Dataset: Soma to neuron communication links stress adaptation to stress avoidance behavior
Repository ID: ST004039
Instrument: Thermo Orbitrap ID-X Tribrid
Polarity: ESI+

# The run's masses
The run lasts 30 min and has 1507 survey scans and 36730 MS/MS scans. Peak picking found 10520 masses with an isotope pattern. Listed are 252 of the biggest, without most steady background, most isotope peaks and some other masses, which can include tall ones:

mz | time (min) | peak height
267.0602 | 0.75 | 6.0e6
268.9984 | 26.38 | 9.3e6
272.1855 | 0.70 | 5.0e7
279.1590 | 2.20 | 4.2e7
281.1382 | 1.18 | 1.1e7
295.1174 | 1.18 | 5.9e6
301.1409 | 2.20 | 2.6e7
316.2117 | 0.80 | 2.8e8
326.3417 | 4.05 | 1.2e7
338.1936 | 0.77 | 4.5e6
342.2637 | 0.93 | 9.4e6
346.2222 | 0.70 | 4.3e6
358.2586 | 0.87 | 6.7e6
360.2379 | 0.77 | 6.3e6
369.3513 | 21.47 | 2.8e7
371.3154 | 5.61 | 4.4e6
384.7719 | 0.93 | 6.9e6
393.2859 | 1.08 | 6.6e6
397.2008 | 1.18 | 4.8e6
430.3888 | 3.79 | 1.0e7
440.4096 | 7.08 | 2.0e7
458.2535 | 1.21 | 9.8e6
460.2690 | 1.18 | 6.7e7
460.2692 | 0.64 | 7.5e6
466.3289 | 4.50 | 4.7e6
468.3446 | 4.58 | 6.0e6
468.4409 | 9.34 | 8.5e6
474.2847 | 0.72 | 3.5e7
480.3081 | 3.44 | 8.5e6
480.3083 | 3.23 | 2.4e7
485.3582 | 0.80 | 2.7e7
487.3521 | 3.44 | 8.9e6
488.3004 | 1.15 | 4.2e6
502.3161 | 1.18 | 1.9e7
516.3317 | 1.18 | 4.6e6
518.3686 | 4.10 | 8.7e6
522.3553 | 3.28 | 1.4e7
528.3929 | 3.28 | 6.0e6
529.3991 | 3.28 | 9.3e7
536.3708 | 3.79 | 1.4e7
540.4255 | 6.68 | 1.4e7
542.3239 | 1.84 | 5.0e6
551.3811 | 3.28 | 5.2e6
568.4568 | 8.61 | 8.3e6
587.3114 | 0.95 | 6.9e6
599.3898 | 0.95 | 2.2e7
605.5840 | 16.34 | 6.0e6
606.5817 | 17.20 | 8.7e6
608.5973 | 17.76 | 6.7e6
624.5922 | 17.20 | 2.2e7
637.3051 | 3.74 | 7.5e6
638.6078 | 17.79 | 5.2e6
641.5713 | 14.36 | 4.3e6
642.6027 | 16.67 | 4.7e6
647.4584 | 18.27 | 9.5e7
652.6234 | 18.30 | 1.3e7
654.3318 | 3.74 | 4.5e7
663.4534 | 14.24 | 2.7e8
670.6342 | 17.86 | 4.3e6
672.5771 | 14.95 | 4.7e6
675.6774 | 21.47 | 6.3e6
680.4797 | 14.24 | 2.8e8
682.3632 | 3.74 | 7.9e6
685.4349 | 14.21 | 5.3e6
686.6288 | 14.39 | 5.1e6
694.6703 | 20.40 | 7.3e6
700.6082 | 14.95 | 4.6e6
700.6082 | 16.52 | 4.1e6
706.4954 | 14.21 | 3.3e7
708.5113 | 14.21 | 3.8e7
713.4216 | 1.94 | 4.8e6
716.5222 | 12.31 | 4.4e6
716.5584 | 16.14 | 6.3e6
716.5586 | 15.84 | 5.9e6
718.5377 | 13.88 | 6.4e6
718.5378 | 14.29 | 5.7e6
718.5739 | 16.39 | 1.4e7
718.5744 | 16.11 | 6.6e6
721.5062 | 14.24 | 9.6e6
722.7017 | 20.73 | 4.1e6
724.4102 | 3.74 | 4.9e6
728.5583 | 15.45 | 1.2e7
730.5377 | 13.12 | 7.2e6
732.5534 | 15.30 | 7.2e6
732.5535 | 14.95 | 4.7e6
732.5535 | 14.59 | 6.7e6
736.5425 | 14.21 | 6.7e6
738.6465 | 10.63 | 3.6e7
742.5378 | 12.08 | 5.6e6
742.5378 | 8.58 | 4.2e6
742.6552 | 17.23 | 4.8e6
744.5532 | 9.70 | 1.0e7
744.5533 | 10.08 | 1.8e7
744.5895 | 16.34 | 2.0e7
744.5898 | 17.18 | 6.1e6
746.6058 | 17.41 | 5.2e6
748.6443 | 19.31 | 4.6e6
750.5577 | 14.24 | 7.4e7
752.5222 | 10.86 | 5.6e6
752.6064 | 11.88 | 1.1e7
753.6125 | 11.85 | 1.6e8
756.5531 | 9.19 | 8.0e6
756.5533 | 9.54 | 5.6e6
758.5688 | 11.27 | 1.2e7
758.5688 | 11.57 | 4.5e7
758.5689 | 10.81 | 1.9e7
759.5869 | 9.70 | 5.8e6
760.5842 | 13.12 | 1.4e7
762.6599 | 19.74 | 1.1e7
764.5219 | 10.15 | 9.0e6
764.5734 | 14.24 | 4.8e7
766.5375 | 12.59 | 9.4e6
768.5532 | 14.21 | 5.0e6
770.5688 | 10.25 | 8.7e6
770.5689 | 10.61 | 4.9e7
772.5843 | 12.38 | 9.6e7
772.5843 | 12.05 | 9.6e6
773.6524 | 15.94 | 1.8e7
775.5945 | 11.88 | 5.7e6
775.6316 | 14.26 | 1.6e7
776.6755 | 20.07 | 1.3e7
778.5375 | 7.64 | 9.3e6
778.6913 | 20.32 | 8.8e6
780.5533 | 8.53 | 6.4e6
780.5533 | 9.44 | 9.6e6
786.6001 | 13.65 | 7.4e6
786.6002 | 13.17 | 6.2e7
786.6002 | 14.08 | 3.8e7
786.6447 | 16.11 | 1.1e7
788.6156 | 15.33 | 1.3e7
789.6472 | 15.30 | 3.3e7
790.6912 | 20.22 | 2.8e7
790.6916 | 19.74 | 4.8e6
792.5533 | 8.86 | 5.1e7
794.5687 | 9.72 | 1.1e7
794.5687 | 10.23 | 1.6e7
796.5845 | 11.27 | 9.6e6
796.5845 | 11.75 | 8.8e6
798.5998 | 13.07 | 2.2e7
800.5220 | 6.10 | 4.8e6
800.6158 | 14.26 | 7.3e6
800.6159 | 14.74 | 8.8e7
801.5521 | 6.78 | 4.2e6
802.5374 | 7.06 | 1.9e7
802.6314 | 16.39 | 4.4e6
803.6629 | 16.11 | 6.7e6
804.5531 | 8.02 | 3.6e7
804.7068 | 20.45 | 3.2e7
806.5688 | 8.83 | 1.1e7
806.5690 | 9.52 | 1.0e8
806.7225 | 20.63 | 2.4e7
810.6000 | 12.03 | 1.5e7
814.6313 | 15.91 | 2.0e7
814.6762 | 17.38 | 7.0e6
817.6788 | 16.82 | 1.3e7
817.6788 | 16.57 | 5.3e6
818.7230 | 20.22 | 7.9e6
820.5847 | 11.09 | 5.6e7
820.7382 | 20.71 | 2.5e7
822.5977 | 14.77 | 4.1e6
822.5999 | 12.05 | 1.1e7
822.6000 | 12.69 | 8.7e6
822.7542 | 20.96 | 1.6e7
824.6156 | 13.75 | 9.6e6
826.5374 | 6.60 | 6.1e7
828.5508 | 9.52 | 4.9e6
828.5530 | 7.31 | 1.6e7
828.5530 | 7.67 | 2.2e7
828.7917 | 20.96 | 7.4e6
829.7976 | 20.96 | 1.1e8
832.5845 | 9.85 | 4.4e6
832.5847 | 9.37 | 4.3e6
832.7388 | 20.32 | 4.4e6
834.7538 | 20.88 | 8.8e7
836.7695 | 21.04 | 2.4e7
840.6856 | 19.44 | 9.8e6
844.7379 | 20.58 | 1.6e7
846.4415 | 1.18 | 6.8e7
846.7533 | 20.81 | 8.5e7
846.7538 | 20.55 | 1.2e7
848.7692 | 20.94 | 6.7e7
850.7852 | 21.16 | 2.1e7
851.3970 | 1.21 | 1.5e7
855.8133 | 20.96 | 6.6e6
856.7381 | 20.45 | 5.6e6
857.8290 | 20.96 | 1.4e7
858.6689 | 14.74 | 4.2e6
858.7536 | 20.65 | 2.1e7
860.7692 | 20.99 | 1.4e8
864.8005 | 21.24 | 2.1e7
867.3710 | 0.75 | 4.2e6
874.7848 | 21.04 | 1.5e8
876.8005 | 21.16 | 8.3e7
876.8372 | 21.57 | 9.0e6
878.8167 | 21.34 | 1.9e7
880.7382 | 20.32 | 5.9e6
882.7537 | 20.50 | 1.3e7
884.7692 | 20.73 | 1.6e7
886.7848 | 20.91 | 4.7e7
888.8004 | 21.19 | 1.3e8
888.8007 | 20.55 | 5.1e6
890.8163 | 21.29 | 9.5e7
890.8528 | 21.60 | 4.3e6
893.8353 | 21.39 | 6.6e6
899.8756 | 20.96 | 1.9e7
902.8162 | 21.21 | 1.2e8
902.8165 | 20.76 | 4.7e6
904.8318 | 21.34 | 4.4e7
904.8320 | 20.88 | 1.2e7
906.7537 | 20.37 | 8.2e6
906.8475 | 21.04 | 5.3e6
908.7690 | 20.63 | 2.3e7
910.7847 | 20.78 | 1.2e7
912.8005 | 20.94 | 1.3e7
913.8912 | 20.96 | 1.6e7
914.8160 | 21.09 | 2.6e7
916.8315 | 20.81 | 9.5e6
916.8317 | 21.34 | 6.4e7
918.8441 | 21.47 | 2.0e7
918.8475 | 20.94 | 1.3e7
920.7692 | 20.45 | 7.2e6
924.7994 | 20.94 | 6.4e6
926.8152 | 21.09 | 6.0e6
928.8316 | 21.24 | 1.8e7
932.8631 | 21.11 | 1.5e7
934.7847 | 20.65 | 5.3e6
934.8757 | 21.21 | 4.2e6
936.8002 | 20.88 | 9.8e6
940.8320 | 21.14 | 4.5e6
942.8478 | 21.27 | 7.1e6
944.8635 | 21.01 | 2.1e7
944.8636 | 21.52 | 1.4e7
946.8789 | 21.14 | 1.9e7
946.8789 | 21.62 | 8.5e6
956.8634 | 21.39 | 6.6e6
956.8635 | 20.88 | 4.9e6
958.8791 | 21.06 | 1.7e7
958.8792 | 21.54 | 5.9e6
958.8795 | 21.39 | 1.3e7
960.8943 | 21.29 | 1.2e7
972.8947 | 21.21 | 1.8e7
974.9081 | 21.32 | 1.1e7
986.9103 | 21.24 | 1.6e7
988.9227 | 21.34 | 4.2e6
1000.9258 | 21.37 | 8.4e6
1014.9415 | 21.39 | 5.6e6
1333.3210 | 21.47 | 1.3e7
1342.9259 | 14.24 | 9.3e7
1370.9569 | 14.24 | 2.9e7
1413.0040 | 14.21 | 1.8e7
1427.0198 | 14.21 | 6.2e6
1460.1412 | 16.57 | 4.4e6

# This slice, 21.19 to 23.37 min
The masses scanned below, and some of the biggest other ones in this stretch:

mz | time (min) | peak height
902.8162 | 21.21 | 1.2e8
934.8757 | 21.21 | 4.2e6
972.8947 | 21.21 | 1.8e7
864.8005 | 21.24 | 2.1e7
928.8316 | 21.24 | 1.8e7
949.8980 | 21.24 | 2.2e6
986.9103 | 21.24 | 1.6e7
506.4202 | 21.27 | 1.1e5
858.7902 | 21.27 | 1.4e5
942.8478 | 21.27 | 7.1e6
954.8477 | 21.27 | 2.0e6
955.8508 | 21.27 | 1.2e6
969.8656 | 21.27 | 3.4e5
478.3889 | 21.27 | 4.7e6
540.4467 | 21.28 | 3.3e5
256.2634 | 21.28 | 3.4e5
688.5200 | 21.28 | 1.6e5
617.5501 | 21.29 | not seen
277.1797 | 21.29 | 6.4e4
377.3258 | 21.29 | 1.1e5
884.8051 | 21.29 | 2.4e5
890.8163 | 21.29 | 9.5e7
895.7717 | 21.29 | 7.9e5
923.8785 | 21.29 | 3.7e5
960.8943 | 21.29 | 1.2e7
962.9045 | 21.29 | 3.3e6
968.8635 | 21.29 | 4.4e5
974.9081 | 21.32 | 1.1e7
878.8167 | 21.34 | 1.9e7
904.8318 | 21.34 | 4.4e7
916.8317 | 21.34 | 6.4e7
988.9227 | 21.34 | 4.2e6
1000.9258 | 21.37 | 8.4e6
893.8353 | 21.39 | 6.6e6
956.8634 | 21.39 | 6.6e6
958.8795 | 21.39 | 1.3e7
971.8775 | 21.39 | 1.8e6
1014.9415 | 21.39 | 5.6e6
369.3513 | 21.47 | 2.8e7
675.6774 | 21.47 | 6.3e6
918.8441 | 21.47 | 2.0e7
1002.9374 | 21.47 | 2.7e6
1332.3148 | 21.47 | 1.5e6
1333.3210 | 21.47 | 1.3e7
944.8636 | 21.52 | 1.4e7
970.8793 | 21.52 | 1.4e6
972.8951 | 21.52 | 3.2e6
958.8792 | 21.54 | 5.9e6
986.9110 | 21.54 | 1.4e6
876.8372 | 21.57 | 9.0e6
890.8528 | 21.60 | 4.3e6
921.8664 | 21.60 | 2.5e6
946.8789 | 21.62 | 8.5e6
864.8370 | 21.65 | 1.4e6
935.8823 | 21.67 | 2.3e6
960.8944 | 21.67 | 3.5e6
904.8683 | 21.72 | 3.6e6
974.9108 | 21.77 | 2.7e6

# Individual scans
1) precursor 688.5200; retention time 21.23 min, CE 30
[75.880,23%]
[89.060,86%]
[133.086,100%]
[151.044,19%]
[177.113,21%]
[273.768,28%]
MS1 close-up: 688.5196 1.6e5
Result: Tentatively CCCCCCCCCCCCOCCOCCOCCOCCOCCOCCOCCOCCOCCOCCOCCO or a related isomer (C34H70O12, [M+NH4]+). (p = 0.66).
Peak formulas, by exact mass: 133.086 = C6H13O3+; 89.060 = C4H9O2+

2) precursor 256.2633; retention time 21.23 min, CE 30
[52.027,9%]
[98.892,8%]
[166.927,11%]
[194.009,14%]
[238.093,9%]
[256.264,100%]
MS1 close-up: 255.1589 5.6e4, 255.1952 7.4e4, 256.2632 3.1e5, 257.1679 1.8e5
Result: Tentative composition C16H34NO+. May be an in-source fragment.

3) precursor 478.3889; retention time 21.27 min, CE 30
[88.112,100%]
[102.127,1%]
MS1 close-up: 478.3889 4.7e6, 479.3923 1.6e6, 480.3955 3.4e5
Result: The ion is C29H52NO4+. (p = 0.97).
Peak formulas, by exact mass: 88.112 = C5H14N+

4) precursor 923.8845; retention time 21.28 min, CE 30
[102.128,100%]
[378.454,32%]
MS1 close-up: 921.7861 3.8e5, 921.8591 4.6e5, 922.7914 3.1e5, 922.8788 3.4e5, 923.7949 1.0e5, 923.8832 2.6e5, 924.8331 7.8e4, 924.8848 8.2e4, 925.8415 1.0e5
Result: Tentative composition C58H116NO6+. The selected precursor is its M+1 isotope peak. (p = 0.74)

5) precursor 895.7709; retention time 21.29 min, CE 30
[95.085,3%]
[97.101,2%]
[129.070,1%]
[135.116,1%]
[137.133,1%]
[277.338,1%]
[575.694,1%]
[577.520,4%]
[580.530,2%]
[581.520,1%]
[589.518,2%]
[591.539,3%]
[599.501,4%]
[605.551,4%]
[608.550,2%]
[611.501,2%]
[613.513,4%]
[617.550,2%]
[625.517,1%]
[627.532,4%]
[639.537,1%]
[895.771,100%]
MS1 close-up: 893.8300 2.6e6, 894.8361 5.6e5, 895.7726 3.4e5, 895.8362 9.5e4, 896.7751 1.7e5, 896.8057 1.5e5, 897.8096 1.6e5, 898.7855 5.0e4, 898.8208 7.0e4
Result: Fragments with one fitting formula: 129.070 C10H9+, 97.101 C7H13+, 95.085 C7H11+.

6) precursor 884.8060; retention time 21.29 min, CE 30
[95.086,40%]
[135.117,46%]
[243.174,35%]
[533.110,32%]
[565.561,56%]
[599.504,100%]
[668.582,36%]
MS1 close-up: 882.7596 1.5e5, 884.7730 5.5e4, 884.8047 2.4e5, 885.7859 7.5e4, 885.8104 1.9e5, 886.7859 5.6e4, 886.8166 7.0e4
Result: Tentative composition C57H106NO5+. A better scan would help confirm this.

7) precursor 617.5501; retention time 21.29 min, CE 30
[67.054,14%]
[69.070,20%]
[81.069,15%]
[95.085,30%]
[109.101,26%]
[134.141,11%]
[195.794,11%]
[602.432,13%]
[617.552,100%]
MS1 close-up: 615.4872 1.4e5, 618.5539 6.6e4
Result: The ion is C40H73O4+. (p = 0.90).
Peak formulas, by exact mass: 617.552 = precursor; 109.101 = C8H13+; 95.085 = C7H11+; 81.069 = C6H9+; 69.070 = C5H9+; 67.054 = C5H7+

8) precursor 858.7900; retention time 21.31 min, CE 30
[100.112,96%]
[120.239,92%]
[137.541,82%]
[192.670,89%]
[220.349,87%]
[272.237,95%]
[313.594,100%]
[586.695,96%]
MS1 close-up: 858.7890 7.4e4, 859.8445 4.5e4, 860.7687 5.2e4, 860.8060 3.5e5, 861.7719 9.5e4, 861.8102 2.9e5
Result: Tentative composition C55H104NO5+. This ion alone may not settle the call. Some main peaks are unassigned, so the spectrum may be mixed.

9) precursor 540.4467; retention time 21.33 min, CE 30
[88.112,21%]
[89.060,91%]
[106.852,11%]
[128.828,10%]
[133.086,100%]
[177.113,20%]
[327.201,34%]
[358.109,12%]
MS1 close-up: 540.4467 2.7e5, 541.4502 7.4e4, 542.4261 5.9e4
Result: The ion is C28H62NO8+. (p = 0.98). Likely class: Organooxygen compounds.
Peak formulas, by exact mass: 327.201 = C14H31O8+

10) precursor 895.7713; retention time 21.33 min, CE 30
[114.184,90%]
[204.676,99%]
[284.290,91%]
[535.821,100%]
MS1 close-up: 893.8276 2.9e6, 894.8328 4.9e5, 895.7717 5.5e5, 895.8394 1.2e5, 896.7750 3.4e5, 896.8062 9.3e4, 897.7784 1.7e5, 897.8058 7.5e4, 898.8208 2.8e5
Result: The ion is C56H104NaO6+. A better scan would help confirm this. Some main peaks are unassigned, so the spectrum may be mixed.

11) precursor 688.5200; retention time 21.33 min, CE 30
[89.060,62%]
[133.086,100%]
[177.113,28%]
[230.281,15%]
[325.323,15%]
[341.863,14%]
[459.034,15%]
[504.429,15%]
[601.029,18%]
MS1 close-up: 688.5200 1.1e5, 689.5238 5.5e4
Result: Likely formula C34H70O12 ([M+NH4]+, ion C34H74NO12+). A better scan would help confirm this. (p = 0.72).
Peak formulas, by exact mass: 133.086 = C6H13O3+; 89.060 = C4H9O2+
Chance of each structure for C34H70O12 [M+NH4]+: CCCCCCCCCCCCOCCOCCOCCOCCOCCOCCOCCOCCOCCOCCOCCO: 28%; CCCCCCCOCCOCCOCCOCCOCCOCCOCCOCCOCCOCCOCCOCCCCC: 7%; CCCCCCCCCOCCOCCOCCOCCOCCOCCOCCOCCOCCOCCOCCOCCC: 3%; something else: 62%

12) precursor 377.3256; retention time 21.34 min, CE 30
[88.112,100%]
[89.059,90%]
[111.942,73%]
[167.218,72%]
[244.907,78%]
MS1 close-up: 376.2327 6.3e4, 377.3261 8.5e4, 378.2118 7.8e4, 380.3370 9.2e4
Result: Tentative composition C21H45O5+. This ion alone may not settle the call. Some main peaks are unassigned, so the spectrum may be mixed.

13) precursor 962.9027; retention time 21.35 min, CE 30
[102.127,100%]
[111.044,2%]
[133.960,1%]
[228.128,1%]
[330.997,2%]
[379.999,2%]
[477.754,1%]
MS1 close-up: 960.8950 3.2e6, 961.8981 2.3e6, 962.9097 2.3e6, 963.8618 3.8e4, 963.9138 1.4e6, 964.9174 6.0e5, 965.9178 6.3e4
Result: Tentative composition C61H118NO6+. The selected precursor is its M+2 isotope peak. (p = 0.75)

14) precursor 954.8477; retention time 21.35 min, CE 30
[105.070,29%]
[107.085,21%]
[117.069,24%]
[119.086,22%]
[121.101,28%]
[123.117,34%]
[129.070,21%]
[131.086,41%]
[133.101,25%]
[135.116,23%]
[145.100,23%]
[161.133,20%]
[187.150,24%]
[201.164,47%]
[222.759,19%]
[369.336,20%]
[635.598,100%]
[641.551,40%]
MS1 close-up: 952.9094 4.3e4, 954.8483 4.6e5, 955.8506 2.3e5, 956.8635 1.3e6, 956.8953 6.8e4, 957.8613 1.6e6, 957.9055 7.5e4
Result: Likely formula C61H108O6 ([M+NH4]+, ion C61H112NO6+). (p = 1.00). Likely class: Glycerolipids.
Peak formulas, by exact mass: 635.598 = C41H79O4+; 369.336 = C23H45O3+; 201.164 = C15H21+; 145.100 = C11H13+; 135.116 = C10H15+; 133.101 = C10H13+; 131.086 = C10H11+; 129.070 = C10H9+; 123.117 = C9H15+; 121.101 = C9H13+; 119.086 = C9H11+; 117.069 = C9H9+; 107.085 = C8H11+; 105.070 = C8H9+

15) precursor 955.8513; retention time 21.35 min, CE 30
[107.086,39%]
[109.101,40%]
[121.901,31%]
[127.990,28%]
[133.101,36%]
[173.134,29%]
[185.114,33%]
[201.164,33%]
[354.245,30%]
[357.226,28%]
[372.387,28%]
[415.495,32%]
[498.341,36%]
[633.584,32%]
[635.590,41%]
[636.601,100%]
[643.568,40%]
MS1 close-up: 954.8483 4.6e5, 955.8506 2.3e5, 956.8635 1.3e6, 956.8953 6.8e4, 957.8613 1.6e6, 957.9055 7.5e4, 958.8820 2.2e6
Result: Tentative composition C61H112NO6+. The selected precursor is its M+1 isotope peak.

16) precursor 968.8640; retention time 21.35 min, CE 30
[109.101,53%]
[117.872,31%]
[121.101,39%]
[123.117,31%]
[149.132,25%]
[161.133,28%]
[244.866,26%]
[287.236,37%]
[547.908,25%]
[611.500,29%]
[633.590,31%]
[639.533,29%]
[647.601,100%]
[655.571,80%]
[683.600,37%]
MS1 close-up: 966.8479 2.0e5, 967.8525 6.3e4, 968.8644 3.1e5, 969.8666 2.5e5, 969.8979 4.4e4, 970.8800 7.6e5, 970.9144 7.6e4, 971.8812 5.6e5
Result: The ion is C62H114NO6+.

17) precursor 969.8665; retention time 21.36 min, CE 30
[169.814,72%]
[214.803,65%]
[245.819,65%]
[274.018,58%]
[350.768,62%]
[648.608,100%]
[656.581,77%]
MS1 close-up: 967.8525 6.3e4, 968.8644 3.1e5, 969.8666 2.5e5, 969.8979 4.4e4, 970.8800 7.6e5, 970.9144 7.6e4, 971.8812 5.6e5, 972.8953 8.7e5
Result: The ion is C62H114NO6+. The selected precursor is its M+1 isotope peak.

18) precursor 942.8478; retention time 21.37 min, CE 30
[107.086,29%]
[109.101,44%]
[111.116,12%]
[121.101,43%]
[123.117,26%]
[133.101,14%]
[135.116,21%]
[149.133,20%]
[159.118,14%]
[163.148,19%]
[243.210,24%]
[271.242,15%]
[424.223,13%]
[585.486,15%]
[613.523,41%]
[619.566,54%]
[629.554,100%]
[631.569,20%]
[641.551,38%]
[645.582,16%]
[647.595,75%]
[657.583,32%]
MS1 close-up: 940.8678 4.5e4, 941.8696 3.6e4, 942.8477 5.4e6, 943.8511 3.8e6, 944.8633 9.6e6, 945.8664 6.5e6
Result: triacylglycerol; TG 57:4; C60H108O6; [M+NH4]+.
Peak formulas, by exact mass: 647.595 = C42H79O4+; 645.582 = C42H77O4+; 641.551 = C42H73O4+; 619.566 = C40H75O4+; 585.486 = C38H65O4+; 271.242 = C20H31+; 243.210 = C18H27+; 163.148 = C12H19+; 149.133 = C11H17+; 135.116 = C10H15+; 133.101 = C10H13+; 123.117 = C9H15+; 121.101 = C9H13+; 111.116 = C8H15+; 109.101 = C8H13+; 107.086 = C8H11+

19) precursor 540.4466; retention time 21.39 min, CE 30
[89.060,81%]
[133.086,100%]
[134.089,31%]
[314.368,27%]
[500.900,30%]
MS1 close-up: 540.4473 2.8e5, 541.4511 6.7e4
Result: Likely formula C28H58O8 ([M+NH4]+, ion C28H62NO8+). (p = 0.72).
Chance of each structure for C28H58O8 [M+NH4]+: CCCCCCCCCCCCCCOCCOCCOCCOCCOCCOCCOCCO: 26%; something else: 74%

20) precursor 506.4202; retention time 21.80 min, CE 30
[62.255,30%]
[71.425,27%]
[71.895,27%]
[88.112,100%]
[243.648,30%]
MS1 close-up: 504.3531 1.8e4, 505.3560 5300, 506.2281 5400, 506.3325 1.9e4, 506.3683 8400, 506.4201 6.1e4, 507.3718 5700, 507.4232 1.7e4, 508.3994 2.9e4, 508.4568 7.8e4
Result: Tentative composition C31H56NO4+. A better scan would help confirm this. Some main peaks are unassigned, so the spectrum may be mixed.

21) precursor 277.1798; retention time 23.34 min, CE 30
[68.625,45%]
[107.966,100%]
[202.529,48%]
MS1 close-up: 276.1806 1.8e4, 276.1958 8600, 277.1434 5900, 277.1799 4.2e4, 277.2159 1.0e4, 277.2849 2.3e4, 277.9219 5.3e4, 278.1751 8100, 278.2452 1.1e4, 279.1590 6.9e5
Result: Tentative composition C17H25O3+. This ion alone may not settle the call. Some main peaks are unassigned, so the spectrum may be mixed. The spectrum may be mixed.

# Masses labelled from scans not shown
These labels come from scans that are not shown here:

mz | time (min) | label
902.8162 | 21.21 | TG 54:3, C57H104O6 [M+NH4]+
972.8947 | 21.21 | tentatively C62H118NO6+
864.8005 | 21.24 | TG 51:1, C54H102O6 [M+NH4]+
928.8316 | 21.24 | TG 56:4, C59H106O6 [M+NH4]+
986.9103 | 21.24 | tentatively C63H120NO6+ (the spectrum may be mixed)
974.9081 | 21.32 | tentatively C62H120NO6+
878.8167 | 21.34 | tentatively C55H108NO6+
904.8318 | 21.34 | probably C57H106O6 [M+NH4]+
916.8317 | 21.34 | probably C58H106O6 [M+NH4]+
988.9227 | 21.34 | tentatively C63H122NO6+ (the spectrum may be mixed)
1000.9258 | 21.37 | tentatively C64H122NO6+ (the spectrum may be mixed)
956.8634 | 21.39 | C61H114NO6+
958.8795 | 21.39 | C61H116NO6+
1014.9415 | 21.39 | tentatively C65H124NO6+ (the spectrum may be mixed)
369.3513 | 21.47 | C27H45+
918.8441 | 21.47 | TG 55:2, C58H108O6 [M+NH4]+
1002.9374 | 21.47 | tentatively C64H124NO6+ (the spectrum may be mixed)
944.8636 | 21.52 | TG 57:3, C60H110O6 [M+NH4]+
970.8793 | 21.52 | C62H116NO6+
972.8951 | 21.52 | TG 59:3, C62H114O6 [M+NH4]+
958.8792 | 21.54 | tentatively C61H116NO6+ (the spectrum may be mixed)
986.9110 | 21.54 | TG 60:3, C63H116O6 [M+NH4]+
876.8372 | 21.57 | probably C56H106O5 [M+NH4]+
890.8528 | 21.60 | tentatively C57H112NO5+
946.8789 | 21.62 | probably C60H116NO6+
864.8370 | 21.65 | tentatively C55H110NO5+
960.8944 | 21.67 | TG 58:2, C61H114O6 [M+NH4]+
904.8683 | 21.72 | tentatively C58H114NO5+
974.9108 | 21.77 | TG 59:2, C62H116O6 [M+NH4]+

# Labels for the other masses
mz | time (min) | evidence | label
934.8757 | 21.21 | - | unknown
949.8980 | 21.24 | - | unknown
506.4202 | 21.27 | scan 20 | tentatively C31H56NO4+ (the spectrum may be mixed)
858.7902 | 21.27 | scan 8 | tentatively C55H104NO5+ (the spectrum may be mixed)
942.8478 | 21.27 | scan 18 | TG 57:4, C60H108O6 [M+NH4]+
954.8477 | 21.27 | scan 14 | probably C61H108O6 [M+NH4]+
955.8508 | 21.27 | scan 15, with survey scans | probably an isotope peak of 954.8477
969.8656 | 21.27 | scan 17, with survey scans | probably an isotope peak of 968.8635
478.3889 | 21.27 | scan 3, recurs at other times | C29H52NO4+ (perhaps background, or a peak's tail)
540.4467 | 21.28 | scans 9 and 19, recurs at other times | probably C28H58O8 [M+NH4]+ (perhaps background, or a peak's tail)
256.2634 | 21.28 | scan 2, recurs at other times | tentatively C16H34NO+ (perhaps background, or a peak's tail)
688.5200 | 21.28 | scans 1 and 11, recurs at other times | tentatively CCCCCCCCCCCCOCCOCCOCCOCCOCCOCCOCCOCCOCCOCCOCCO or an isomer, C34H70O12 [M+NH4]+, usually a lab contaminant (perhaps background, or a peak's tail)
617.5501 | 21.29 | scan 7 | C40H73O4+ (not in the survey scan, so doubtful)
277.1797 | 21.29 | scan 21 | tentatively C17H25O3+ (the spectrum may be mixed)
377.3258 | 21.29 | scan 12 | tentatively C21H45O5+ (the spectrum may be mixed)
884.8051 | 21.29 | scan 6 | tentatively C57H106NO5+
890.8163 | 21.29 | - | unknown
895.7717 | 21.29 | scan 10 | probably C56H104NaO6+ (the spectrum may be mixed)
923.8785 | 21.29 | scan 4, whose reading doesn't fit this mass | unknown
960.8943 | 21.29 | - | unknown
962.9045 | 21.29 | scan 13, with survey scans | probably an isotope peak of 960.8943
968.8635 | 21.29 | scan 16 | probably C62H114NO6+
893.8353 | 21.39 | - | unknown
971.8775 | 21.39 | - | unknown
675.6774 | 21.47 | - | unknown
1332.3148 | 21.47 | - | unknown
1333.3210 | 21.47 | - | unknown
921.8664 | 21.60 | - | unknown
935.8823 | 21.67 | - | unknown